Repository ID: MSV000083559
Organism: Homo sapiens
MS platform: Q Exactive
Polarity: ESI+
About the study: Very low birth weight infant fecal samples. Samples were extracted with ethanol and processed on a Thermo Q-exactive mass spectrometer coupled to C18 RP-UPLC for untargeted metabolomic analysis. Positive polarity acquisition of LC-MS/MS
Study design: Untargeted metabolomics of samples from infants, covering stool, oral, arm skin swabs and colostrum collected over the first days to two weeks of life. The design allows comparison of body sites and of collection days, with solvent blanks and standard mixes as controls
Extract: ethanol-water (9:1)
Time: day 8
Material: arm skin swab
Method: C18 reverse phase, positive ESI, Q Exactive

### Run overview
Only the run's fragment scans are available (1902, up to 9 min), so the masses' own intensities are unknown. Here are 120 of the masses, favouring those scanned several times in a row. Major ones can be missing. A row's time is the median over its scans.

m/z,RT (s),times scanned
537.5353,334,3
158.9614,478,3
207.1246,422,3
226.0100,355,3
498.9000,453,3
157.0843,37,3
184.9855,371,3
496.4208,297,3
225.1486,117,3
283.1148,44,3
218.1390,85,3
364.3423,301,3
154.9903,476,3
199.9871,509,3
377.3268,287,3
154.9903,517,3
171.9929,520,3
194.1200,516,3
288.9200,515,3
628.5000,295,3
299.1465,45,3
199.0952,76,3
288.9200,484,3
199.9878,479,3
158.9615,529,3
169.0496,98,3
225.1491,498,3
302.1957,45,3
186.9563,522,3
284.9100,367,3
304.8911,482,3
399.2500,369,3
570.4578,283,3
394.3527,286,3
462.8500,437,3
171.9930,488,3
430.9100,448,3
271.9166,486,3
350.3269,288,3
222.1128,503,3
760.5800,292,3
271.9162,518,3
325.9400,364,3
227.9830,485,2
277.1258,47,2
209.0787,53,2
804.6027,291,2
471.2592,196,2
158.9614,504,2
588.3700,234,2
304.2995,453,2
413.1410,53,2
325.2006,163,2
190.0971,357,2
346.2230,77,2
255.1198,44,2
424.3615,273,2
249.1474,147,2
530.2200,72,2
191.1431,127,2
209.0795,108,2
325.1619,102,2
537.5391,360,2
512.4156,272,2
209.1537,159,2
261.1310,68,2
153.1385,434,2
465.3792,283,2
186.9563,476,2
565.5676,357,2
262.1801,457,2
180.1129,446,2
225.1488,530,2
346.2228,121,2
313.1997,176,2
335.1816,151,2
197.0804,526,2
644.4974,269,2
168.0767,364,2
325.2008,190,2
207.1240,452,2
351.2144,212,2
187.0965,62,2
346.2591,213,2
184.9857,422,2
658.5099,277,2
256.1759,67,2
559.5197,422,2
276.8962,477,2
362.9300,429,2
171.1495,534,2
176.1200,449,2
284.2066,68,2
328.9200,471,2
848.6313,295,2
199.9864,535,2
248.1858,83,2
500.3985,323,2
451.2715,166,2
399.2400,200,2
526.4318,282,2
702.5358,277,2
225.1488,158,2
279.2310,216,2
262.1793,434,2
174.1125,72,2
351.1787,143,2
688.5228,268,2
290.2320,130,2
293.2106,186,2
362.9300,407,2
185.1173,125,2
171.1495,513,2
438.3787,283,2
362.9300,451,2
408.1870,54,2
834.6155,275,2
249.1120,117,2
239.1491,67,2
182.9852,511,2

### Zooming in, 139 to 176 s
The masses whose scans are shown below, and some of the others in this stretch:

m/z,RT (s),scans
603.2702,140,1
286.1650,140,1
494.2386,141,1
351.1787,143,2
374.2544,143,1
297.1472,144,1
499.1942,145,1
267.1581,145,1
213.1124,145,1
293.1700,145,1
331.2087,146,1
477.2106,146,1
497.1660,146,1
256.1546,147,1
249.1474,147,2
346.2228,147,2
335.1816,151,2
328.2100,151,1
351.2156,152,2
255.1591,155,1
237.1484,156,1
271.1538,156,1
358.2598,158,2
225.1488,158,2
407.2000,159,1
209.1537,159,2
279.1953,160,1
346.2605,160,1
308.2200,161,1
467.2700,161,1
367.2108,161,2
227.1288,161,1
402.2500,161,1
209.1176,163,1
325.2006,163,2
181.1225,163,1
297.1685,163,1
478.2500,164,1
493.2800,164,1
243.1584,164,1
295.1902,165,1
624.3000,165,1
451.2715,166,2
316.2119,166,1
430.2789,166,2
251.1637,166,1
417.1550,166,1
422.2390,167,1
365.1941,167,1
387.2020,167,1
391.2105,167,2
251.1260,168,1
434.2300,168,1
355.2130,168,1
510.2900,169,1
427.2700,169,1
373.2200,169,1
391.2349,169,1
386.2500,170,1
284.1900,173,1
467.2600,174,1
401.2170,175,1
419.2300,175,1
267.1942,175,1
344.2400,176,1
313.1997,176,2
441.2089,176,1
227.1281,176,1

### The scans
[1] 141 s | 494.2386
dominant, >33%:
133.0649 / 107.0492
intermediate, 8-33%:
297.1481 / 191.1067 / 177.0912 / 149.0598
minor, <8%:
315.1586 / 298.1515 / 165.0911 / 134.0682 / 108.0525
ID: Putatively 1,7-bis(4-hydroxyphenyl)-5-[(2R,3R,4S,5S,6R)-3,4,5-trihydroxy-6-(hydroxymethyl)oxan-2-yl]oxyheptan-3-one (C25H32O9, [M+NH4]+): O=C(CCc1ccc(O)cc1)CC(CCc1ccc(O)cc1)OC1OC(CO)C(O)C(O)C1O A positional isomer or stereoisomer could give the same spectrum. Class: Phenylpropanoids and polyketides > Diarylheptanoids.
Annotated peaks:
107.0492 C7H7O+
133.0649 C9H9O+
149.0598 C9H9O2+
165.0911 C10H13O2+
177.0912 C11H13O2+
191.1067 C12H15O2+
297.1481 C19H21O3+
315.1586 C19H23O4+

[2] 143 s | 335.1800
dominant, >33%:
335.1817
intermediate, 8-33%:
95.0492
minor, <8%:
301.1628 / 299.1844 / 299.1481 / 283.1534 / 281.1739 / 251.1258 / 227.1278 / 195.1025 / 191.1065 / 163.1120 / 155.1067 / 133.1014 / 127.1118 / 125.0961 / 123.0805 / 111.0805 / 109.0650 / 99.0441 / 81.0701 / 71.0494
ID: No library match. Formula: undetermined. Small ions: 163.1120 C11H15O+, 133.1014 C10H13+, 109.0650 C7H9O+, 81.0701 C6H9+, 71.0494 C4H7O+.

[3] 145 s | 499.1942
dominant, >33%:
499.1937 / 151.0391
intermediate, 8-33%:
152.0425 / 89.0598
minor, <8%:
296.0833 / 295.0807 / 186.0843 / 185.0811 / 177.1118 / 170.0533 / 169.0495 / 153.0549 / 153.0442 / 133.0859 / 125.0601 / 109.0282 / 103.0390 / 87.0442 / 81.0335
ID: Elutes with scan 1, and the two masses fit one molecule, C25H32O9, as [M+NH4]+ there and [M+Na]+ here. That would make the ion C25H32NaO9+.
Annotated peaks:
87.0442 C4H7O2+
89.0598 C4H9O2+
103.0390 C4H7O3+
125.0601 C7H9O2+
133.0859 C6H13O3+
151.0391 C8H7O3+
153.0549 C8H9O3+
169.0495 C8H9O4+
185.0811 C9H13O4+
499.1937 C25H32NaO9+ precursor

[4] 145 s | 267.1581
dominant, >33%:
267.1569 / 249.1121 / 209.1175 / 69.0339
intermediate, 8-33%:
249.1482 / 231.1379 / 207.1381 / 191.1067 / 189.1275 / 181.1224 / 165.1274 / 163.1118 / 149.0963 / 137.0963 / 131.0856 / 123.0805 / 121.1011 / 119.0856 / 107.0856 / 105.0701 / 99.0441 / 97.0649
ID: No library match. Formula: undetermined. Precursor loses H2O to 249.1482, 2 H2O to 231.1379, C2H4O2 to 207.1381, C6H10O4 to 121.1011. Small ions: 149.0963 C10H13O+, 137.0963 C9H13O+, 131.0856 C10H11+, 121.1011 C9H13+, 119.0856 C9H11+, 107.0856 C8H11+, 105.0701 C8H9+, 97.0649 C6H9O+, 69.0339 C4H5O+.

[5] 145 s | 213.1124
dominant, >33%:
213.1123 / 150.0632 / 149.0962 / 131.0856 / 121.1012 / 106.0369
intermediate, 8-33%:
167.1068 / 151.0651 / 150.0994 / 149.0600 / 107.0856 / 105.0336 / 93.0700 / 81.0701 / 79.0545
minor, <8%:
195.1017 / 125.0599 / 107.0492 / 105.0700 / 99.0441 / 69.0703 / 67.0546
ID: Likely formula C11H16O4 ([M+H]+, ion C11H17O4+). (p = 0.82).
Annotated peaks:
67.0546 C5H7+
69.0703 C5H9+
79.0545 C6H7+
81.0701 C6H9+
93.0700 C7H9+
99.0441 C5H7O2+
105.0336 C7H5O+
105.0700 C8H9+
107.0492 C7H7O+
107.0856 C8H11+
121.1012 C9H13+ (C2H4O4 lost)
125.0599 C7H9O2+ (C4H8O2 lost)
131.0856 C10H11+
149.0600 C9H9O2+
149.0962 C10H13O+ (CH2O2 + H2O lost)
167.1068 C10H15O2+ (CH2O2 lost)
195.1017 C11H15O3+ (H2O lost)
213.1123 C11H17O4+ precursor

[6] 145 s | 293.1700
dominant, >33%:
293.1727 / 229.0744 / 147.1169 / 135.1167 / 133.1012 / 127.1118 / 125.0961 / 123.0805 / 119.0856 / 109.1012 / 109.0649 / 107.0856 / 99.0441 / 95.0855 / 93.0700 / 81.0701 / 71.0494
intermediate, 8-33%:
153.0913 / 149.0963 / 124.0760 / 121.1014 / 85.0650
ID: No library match. Candidate ion formulas, none certain: C12H25N2O6+, score 0.24. Small ions: 149.0963 C10H13O+, 147.1169 C11H15+, 135.1167 C10H15+, 133.1012 C10H13+, 124.0760 C7H10NO+, 121.1014 C9H13+, 119.0856 C9H11+, 109.1012 C8H13+, 107.0856 C8H11+, 95.0855 C7H11+, 93.0700 C7H9+, 85.0650 C5H9O+, 81.0701 C6H9+, 71.0494 C4H7O+.

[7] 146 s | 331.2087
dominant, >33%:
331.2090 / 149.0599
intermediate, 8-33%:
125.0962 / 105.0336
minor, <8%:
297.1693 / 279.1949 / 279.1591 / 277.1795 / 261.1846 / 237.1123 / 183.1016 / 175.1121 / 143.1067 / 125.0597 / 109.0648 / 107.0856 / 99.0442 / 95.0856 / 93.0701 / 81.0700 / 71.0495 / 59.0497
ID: Ion formula C15H32NaO6+; adduct and structure open. This ion alone may not settle the call.

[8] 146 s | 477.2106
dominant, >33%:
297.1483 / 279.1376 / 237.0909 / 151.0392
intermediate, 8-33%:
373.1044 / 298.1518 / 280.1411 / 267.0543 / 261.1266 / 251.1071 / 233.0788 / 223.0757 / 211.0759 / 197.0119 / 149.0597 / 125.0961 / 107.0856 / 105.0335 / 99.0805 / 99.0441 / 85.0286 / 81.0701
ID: Best ion formula, uncertain: C25H33O9+. A better scan would help confirm this. (p = 0.74).
Annotated peaks:
81.0701 C6H9+
85.0286 C4H5O2+
99.0441 C5H7O2+
99.0805 C6H11O+
105.0335 C7H5O+
107.0856 C8H11+
125.0961 C8H13O+
149.0597 C9H9O2+
151.0392 C8H7O3+
211.0759 C14H11O2+
223.0757 C15H11O2+
237.0909 C16H13O2+
251.1071 C17H15O2+
261.1266 C19H17O+
279.1376 C19H19O2+
297.1483 C19H21O3+

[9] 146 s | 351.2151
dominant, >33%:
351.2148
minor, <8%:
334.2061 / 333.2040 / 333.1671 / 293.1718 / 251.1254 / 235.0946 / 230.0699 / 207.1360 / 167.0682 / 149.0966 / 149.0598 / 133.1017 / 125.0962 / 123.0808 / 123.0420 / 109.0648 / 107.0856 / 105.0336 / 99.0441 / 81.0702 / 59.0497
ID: Likely formula C18H32O5 ([M+Na]+, ion C18H32NaO5+). (p = 0.75).
Annotated peaks:
59.0497 C3H7O+
81.0702 C6H9+
99.0441 C5H7O2+
105.0336 C7H5O+
107.0856 C8H11+
109.0648 C7H9O+
123.0420 C5H8NaO2+
123.0808 C8H11O+
125.0962 C8H13O+
133.1017 C10H13+
149.0598 C9H9O2+
149.0966 C10H13O+
167.0682 C7H12NaO3+
207.1360 C11H20NaO2+
235.0946 C11H16NaO4+
251.1254 C12H20NaO4+
293.1718 C15H26NaO4+ (C3H6O lost)
333.2040 C18H30NaO4+ (H2O lost)
351.2148 C18H32NaO5+ precursor

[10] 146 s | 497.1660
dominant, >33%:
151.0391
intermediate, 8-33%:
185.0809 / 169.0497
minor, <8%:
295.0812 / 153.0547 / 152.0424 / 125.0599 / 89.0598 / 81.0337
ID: [M+H]+ of C23H28O12; a weak lead is COc1cc(C(=O)OCC2OC(Oc3cc(OC)c(OC)c(OC)c3)C(O)C(O)C2O)ccc1O or something close to it. (p = 0.52). Likely class: Tannins.
Annotated peaks:
81.0337 C5H5O+
89.0598 C4H9O2+
125.0599 C7H9O2+
151.0391 C8H7O3+
153.0547 C8H9O3+
169.0497 C8H9O4+
185.0809 C9H13O4+
295.0812 C14H15O7+

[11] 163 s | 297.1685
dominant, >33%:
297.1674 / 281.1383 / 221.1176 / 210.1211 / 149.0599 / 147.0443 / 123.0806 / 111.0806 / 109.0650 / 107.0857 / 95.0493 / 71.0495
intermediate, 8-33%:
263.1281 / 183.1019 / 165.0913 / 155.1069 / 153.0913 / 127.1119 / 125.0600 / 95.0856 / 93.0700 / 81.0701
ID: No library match. Candidate ion formulas, none certain: C16H25O5+, score 0.85. If C16H25O5+: fragments: 281.1383 C15H21O5+, 263.1281 C15H19O4+, 221.1176 C13H17O3+, 183.1019 C10H15O3+, 165.0913 C10H13O2+, 155.1069 C9H15O2+, 153.0913 C9H13O2+, 149.0599 C9H9O2+, 147.0443 C9H7O2+, 127.1119 C8H15O+, 125.0600 C7H9O2+, 123.0806 C8H11O+, 111.0806 C7H11O+, 109.0650 C7H9O+, 107.0857 C8H11+, 95.0856 C7H11+, 95.0493 C6H7O+, 93.0700 C7H9+, 81.0701 C6H9+, 71.0495 C4H7O+.

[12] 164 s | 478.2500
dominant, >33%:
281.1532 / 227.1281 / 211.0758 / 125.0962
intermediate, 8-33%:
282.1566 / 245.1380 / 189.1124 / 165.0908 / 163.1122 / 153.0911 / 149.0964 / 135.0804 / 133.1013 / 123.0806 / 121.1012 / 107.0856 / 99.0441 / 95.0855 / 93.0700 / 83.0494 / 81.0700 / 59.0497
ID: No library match. Formula: undetermined. Small ions: 163.1122 C11H15O+, 149.0964 C10H13O+, 133.1013 C10H13+, 125.0962 C8H13O+, 123.0806 C8H11O+, 121.1012 C9H13+, 107.0856 C8H11+, 95.0855 C7H11+, 93.0700 C7H9+, 83.0494 C5H7O+, 81.0700 C6H9+, 59.0497 C3H7O+.

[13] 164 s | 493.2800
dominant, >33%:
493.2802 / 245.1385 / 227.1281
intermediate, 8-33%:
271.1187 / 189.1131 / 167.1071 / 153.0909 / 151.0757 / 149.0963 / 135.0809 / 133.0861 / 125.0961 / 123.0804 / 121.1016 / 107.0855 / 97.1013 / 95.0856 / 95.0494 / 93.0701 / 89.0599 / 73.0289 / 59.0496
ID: Best ion formula, uncertain: C27H41O8+. (p = 0.56).
Annotated peaks:
59.0496 C3H7O+
73.0289 C3H5O2+
93.0701 C7H9+
95.0494 C6H7O+
95.0856 C7H11+
97.1013 C7H13+
107.0855 C8H11+
121.1016 C9H13+
123.0804 C8H11O+
125.0961 C8H13O+
135.0809 C9H11O+
149.0963 C10H13O+
151.0757 C9H11O2+
153.0909 C9H13O2+
167.1071 C10H15O2+
189.1131 C9H17O4+
227.1281 C12H19O4+
245.1385 C12H21O5+
271.1187 C13H19O6+
493.2802 C27H41O8+ precursor

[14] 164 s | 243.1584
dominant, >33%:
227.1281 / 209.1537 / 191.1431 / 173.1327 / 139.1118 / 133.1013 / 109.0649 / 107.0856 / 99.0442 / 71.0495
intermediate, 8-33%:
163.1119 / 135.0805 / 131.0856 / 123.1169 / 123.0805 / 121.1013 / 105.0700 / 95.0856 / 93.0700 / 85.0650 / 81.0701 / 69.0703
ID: Likely formula C13H22O4 ([M+H]+, ion C13H23O4+). (p = 0.89).
Annotated peaks:
69.0703 C5H9+
71.0495 C4H7O+
81.0701 C6H9+
85.0650 C5H9O+
93.0700 C7H9+
95.0856 C7H11+
99.0442 C5H7O2+
105.0700 C8H9+
107.0856 C8H11+
109.0649 C7H9O+
121.1013 C9H13+
123.0805 C8H11O+
123.1169 C9H15+
131.0856 C10H11+
133.1013 C10H13+
139.1118 C9H15O+
163.1119 C11H15O+
227.1281 C12H19O4+ (CH4 lost)

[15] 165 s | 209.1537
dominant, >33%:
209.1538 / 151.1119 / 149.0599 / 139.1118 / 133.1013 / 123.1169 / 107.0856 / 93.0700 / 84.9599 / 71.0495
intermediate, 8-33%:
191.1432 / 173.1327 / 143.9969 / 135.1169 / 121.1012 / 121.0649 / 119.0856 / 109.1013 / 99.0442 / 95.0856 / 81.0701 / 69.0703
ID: Likely formula C13H20O2 ([M+H]+, ion C13H21O2+). (p = 0.88).
Annotated peaks:
69.0703 C5H9+
71.0495 C4H7O+
81.0701 C6H9+
93.0700 C7H9+
95.0856 C7H11+
99.0442 C5H7O2+
107.0856 C8H11+
109.1013 C8H13+
119.0856 C9H11+ (C4H10O2 lost)
121.0649 C8H9O+ (C5H12O lost)
121.1012 C9H13+ (C4H8O2 lost)
123.1169 C9H15+ (C4H6O2 lost)
133.1013 C10H13+ (C3H8O2 lost)
135.1169 C10H15+ (C3H6O2 lost)
139.1118 C9H15O+ (C4H6O lost)
151.1119 C10H15O+ (C3H6O lost)
173.1327 C13H17+ (2 H2O lost)
191.1432 C13H19O+ (H2O lost)
209.1538 C13H21O2+ precursor

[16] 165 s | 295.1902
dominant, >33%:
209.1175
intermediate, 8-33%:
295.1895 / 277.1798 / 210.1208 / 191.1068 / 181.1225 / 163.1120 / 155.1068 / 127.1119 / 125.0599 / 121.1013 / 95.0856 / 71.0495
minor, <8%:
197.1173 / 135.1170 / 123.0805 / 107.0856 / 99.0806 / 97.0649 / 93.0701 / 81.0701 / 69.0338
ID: Likely formula C17H26O4 ([M+H]+, ion C17H27O4+). (p = 0.87).
Annotated peaks:
69.0338 C4H5O+
71.0495 C4H7O+
81.0701 C6H9+
93.0701 C7H9+
95.0856 C7H11+
97.0649 C6H9O+
99.0806 C6H11O+
107.0856 C8H11+
121.1013 C9H13+
123.0805 C8H11O+
125.0599 C7H9O2+
127.1119 C8H15O+
135.1170 C10H15+
155.1068 C9H15O2+
163.1120 C11H15O+
181.1225 C11H17O2+
191.1068 C12H15O2+
197.1173 C11H17O3+ (C6H10O lost)
209.1175 C12H17O3+ (C5H10O lost)
277.1798 C17H25O3+ (H2O lost)
295.1895 C17H27O4+ precursor

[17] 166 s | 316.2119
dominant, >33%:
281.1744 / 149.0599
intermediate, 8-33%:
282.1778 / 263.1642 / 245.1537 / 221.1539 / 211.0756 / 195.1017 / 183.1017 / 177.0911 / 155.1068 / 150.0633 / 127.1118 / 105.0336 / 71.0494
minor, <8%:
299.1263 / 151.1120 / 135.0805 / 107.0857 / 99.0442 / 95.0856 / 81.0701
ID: Likely formula C16H26O5 ([M+NH4]+, ion C16H30NO5+). (p = 0.78).
Annotated peaks:
71.0494 C4H7O+
81.0701 C6H9+
95.0856 C7H11+
99.0442 C5H7O2+
105.0336 C7H5O+
107.0857 C8H11+
127.1118 C8H15O+
135.0805 C9H11O+
149.0599 C9H9O2+
151.1120 C10H15O+
155.1068 C9H15O2+
183.1017 C10H15O3+
221.1539 C14H21O2+
245.1537 C16H21O2+
263.1642 C16H23O3+ (2 H2O + NH3 lost)
281.1744 C16H25O4+ (H2O + NH3 lost)

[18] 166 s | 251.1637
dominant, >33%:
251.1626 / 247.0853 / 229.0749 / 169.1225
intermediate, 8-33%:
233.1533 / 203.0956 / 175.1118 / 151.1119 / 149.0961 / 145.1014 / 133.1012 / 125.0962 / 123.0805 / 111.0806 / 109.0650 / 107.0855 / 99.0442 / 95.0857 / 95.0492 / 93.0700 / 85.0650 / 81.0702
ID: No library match. Formula: undetermined. Precursor loses H2O to 233.1533. Small ions: 151.1119 C10H15O+, 145.1014 C11H13+, 133.1012 C10H13+, 125.0962 C8H13O+, 111.0806 C7H11O+, 109.0650 C7H9O+, 107.0855 C8H11+, 99.0442 C5H7O2+, 95.0857 C7H11+, 93.0700 C7H9+, 85.0650 C5H9O+, 81.0702 C6H9+.

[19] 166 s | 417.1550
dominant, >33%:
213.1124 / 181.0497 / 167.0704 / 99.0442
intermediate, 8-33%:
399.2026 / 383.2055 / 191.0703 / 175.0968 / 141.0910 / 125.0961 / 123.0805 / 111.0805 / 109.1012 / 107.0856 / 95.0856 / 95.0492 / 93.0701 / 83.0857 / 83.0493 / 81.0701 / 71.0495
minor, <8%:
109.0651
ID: Best ion formula, uncertain: C22H25O8+. A better scan would help confirm this. (p = 0.87).
Annotated peaks:
71.0495 C4H7O+
81.0701 C6H9+
83.0493 C5H7O+
83.0857 C6H11+
93.0701 C7H9+
95.0492 C6H7O+
95.0856 C7H11+
99.0442 C5H7O2+
107.0856 C8H11+
109.0651 C7H9O+
109.1012 C8H13+
111.0805 C7H11O+
123.0805 C8H11O+
125.0961 C8H13O+
141.0910 C8H13O2+
167.0704 C9H11O3+
175.0968 C8H15O4+
181.0497 C9H9O4+
191.0703 C11H11O3+
213.1124 C11H17O4+
Chance of each structure:
COc1cc(C2OCC3C(c4cc(OC)c5c(c4)OCO5)OCC23)cc(OC)c1O as [M+H]+ 6%
COc1cc(C2OCC3C(c4cc(OC)c(O)c(OC)c4)OCC23)cc(C=O)c1O as [M+H]+ 3%
Ciwujiatone, COc1cc(C(=O)C2COC(c3cc(OC)c(O)c(OC)c3)C2CO)cc(OC)c1O as [M+H-H2O]+ 3%
1-Acetoxypinoresinol, COc1cc(C2OCC3(OC(C)=O)C(c4ccc(O)c(OC)c4)OCC23)ccc1O as [M+H]+ 3%
none of these 85%

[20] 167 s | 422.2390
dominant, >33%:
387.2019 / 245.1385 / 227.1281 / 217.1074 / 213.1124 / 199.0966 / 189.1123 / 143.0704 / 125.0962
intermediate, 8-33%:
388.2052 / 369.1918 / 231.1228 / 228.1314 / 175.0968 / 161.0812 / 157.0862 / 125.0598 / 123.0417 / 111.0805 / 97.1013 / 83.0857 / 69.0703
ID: Best ion formula, uncertain: C19H36NO9+.
Annotated peaks:
69.0703 C5H9+
83.0857 C6H11+
97.1013 C7H13+
111.0805 C7H11O+
125.0598 C7H9O2+
125.0962 C8H13O+
143.0704 C7H11O3+
157.0862 C8H13O3+
161.0812 C7H13O4+
175.0968 C8H15O4+
189.1123 C9H17O4+
199.0966 C10H15O4+
213.1124 C11H17O4+
217.1074 C10H17O5+
227.1281 C12H19O4+
231.1228 C11H19O5+
245.1385 C12H21O5+
369.1918 C19H29O7+ (2 H2O + NH3 lost)
387.2019 C19H31O8+ (H2O + NH3 lost)

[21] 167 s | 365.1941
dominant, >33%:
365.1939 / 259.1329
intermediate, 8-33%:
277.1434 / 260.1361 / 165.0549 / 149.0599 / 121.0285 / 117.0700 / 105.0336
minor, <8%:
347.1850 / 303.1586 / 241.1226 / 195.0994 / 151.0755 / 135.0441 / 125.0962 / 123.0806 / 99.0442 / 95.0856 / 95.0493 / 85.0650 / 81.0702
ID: Best ion formula, uncertain: C20H29O6+. A better scan would help confirm this. (p = 0.53).
Annotated peaks:
81.0702 C6H9+
85.0650 C5H9O+
95.0493 C6H7O+
95.0856 C7H11+
99.0442 C5H7O2+
105.0336 C7H5O+
117.0700 C9H9+
121.0285 C7H5O2+
123.0806 C8H11O+
125.0962 C8H13O+
135.0441 C8H7O2+
149.0599 C9H9O2+
151.0755 C9H11O2+
165.0549 C9H9O3+
259.1329 C16H19O3+
277.1434 C16H21O4+ (C4H8O2 lost)
303.1586 C18H23O4+ (C2H6O2 lost)
347.1850 C20H27O5+ (H2O lost)
365.1939 C20H29O6+ precursor

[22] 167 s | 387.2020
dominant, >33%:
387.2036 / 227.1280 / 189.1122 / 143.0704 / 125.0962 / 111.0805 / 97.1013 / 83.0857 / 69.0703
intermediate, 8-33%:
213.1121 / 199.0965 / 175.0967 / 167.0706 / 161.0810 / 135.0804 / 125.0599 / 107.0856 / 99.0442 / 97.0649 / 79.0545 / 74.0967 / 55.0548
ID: Likely formula C19H30O8 ([M+H]+, ion C19H31O8+). (p = 0.78).
Annotated peaks:
55.0548 C4H7+
69.0703 C5H9+
79.0545 C6H7+
83.0857 C6H11+
97.0649 C6H9O+
97.1013 C7H13+
99.0442 C5H7O2+
107.0856 C8H11+
111.0805 C7H11O+
125.0599 C7H9O2+
125.0962 C8H13O+
135.0804 C9H11O+
143.0704 C7H11O3+
161.0810 C7H13O4+
167.0706 C9H11O3+
175.0967 C8H15O4+
189.1122 C9H17O4+
199.0965 C10H15O4+
213.1121 C11H17O4+
227.1280 C12H19O4+
387.2036 C19H31O8+ precursor

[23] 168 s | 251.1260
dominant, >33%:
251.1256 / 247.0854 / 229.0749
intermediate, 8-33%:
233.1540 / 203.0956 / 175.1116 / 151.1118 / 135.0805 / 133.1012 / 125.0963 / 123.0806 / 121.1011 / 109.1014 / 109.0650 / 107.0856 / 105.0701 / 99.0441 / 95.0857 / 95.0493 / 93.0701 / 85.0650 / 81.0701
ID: Likely formula C12H20O4 ([M+Na]+, ion C12H20NaO4+). (p = 0.81).
Annotated peaks:
81.0701 C6H9+
85.0650 C5H9O+
93.0701 C7H9+
95.0493 C6H7O+
95.0857 C7H11+
99.0441 C5H7O2+
105.0701 C8H9+
107.0856 C8H11+
109.0650 C7H9O+
109.1014 C8H13+
121.1011 C9H13+
123.0806 C8H11O+
125.0963 C8H13O+
133.1012 C10H13+
135.0805 C9H11O+
151.1118 C10H15O+
175.1116 C12H15O+
251.1256 C12H20NaO4+ precursor

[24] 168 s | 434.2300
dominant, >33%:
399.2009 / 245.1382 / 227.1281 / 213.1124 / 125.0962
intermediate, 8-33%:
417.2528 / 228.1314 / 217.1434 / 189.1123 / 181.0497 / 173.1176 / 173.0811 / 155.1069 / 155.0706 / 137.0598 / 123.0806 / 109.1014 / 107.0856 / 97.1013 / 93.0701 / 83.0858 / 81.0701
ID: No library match. Formula: undetermined. Small ions: 173.1176 C9H17O3+, 155.1069 C9H15O2+, 155.0706 C8H11O3+, 125.0962 C8H13O+, 123.0806 C8H11O+, 109.1014 C8H13+, 107.0856 C8H11+, 97.1013 C7H13+, 93.0701 C7H9+, 83.0858 C6H11+, 81.0701 C6H9+.

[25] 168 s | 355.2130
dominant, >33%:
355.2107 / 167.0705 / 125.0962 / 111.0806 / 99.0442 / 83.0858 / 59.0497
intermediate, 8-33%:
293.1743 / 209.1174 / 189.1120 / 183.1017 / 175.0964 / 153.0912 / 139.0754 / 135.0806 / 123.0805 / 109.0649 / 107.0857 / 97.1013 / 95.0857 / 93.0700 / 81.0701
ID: Best ion formula, uncertain: C19H31O6+. (p = 0.81).
Annotated peaks:
59.0497 C3H7O+
81.0701 C6H9+
83.0858 C6H11+
93.0700 C7H9+
95.0857 C7H11+
97.1013 C7H13+
99.0442 C5H7O2+
107.0857 C8H11+
109.0649 C7H9O+
111.0806 C7H11O+
123.0805 C8H11O+
125.0962 C8H13O+
135.0806 C9H11O+
139.0754 C8H11O2+
153.0912 C9H13O2+
167.0705 C9H11O3+
175.0964 C8H15O4+
183.1017 C10H15O3+
189.1120 C9H17O4+
209.1174 C12H17O3+
293.1743 C17H25O4+ (C2H6O2 lost)
355.2107 C19H31O6+ precursor

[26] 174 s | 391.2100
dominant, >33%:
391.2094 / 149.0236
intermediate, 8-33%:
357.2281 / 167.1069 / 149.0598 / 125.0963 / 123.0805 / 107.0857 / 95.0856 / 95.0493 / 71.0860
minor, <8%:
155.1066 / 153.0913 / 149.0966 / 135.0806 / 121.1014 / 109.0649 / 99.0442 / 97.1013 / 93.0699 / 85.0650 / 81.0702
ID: Best ion formula, uncertain: C20H32NaO6+. A better scan would help confirm this. (p = 0.55).
Annotated peaks:
71.0860 C5H11+
81.0702 C6H9+
85.0650 C5H9O+
93.0699 C7H9+
95.0493 C6H7O+
95.0856 C7H11+
97.1013 C7H13+
99.0442 C5H7O2+
107.0857 C8H11+
109.0649 C7H9O+
121.1014 C9H13+
123.0805 C8H11O+
125.0963 C8H13O+
135.0806 C9H11O+
149.0236 C8H5O3+
149.0598 C9H9O2+
149.0966 C10H13O+
153.0913 C9H13O2+
155.1066 C9H15O2+
167.1069 C10H15O2+
391.2094 C20H32NaO6+ precursor

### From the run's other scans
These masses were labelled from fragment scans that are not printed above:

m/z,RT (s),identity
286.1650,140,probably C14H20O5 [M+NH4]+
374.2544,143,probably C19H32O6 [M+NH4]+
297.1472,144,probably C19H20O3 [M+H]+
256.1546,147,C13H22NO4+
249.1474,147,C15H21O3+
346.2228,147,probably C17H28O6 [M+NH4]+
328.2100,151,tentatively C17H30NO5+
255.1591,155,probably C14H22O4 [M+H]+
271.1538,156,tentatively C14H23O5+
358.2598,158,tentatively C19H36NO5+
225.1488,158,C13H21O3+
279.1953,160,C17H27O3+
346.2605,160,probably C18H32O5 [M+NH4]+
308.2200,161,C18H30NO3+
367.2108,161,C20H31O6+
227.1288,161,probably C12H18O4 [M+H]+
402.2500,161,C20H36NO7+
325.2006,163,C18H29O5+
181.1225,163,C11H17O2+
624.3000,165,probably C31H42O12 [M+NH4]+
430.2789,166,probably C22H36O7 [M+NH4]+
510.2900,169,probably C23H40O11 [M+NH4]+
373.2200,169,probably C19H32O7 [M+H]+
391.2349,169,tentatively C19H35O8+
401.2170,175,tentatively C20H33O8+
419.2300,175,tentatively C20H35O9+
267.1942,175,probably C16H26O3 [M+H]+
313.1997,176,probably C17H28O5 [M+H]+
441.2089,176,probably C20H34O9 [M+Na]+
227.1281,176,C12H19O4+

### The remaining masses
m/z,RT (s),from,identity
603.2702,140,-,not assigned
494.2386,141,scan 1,"putatively 1,7-bis(4-hydroxyphenyl)-5-[(2R,3R,4S,5S,6R)-3,4,5-trihydroxy-6-(hydroxymethyl)oxan-2-yl]oxyheptan-3-one or an isomer, C25H32O9 [M+NH4]+"
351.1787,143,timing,probably [M+Na]+ of the molecule that gives 346.2228 (C17H28O6)
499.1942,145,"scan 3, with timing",probably [M+Na]+ of the molecule that gives 494.2386 (C25H32O9)
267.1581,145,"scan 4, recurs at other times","not assigned (perhaps background, or a peak's tail)"
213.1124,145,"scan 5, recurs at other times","probably C11H16O4 [M+H]+ (perhaps background, or a peak's tail)"
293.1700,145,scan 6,not assigned
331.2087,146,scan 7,probably C15H32NaO6+
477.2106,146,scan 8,tentatively C25H33O9+
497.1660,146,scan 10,"tentatively COc1cc(C(=O)OCC2OC(Oc3cc(OC)c(OC)c(OC)c3)C(O)C(O)C2O)ccc1O or an isomer, C23H28O12 [M+H]+"
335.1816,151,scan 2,not assigned
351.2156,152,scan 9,probably C18H32O5 [M+Na]+
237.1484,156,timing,probably [M+H-H2O]+ of the molecule that gives 255.1591 (C14H22O4)
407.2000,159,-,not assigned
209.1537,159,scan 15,probably C13H20O2 [M+H]+
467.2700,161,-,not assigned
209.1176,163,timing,probably [M+H-H2O]+ of the molecule that gives 227.1288 (C12H18O4)
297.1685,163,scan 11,not assigned
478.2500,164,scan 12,not assigned
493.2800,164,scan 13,tentatively C27H41O8+
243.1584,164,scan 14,probably C13H22O4 [M+H]+
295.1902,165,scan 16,probably C17H26O4 [M+H]+
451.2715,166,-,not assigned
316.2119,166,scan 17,probably C16H26O5 [M+NH4]+
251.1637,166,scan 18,not assigned
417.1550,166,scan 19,tentatively C22H25O8+
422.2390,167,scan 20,tentatively C19H36NO9+
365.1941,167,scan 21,tentatively C20H29O6+
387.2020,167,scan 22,probably C19H30O8 [M+H]+
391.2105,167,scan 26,tentatively C20H32NaO6+
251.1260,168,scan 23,probably C12H20O4 [M+Na]+
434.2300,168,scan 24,not assigned
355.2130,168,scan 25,tentatively C19H31O6+
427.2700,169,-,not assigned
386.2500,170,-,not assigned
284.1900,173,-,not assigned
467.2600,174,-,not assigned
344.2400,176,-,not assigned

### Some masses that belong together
- At 141 s, 2 masses probably come from one molecule, putatively 1,7-bis(4-hydroxyphenyl)-5-[(2R,3R,4S,5S,6R)-3,4,5-trihydroxy-6-(hydroxymethyl)oxan-2-yl]oxyheptan-3-one or an isomer (C25H32O9): 494.2386 [M+NH4]+ and 499.1942 [M+Na]+.
- At 147 s, 2 masses probably come from one molecule, C17H28O6: 346.2228 [M+NH4]+ and 351.1787 [M+Na]+.
- At 155 s, 2 masses probably come from one molecule, C14H22O4: 255.1591 [M+H]+ and 237.1484 [M+H-H2O]+.
- At 161 s, 2 masses probably come from one molecule, C12H18O4: 227.1288 [M+H]+ and 209.1176 [M+H-H2O]+.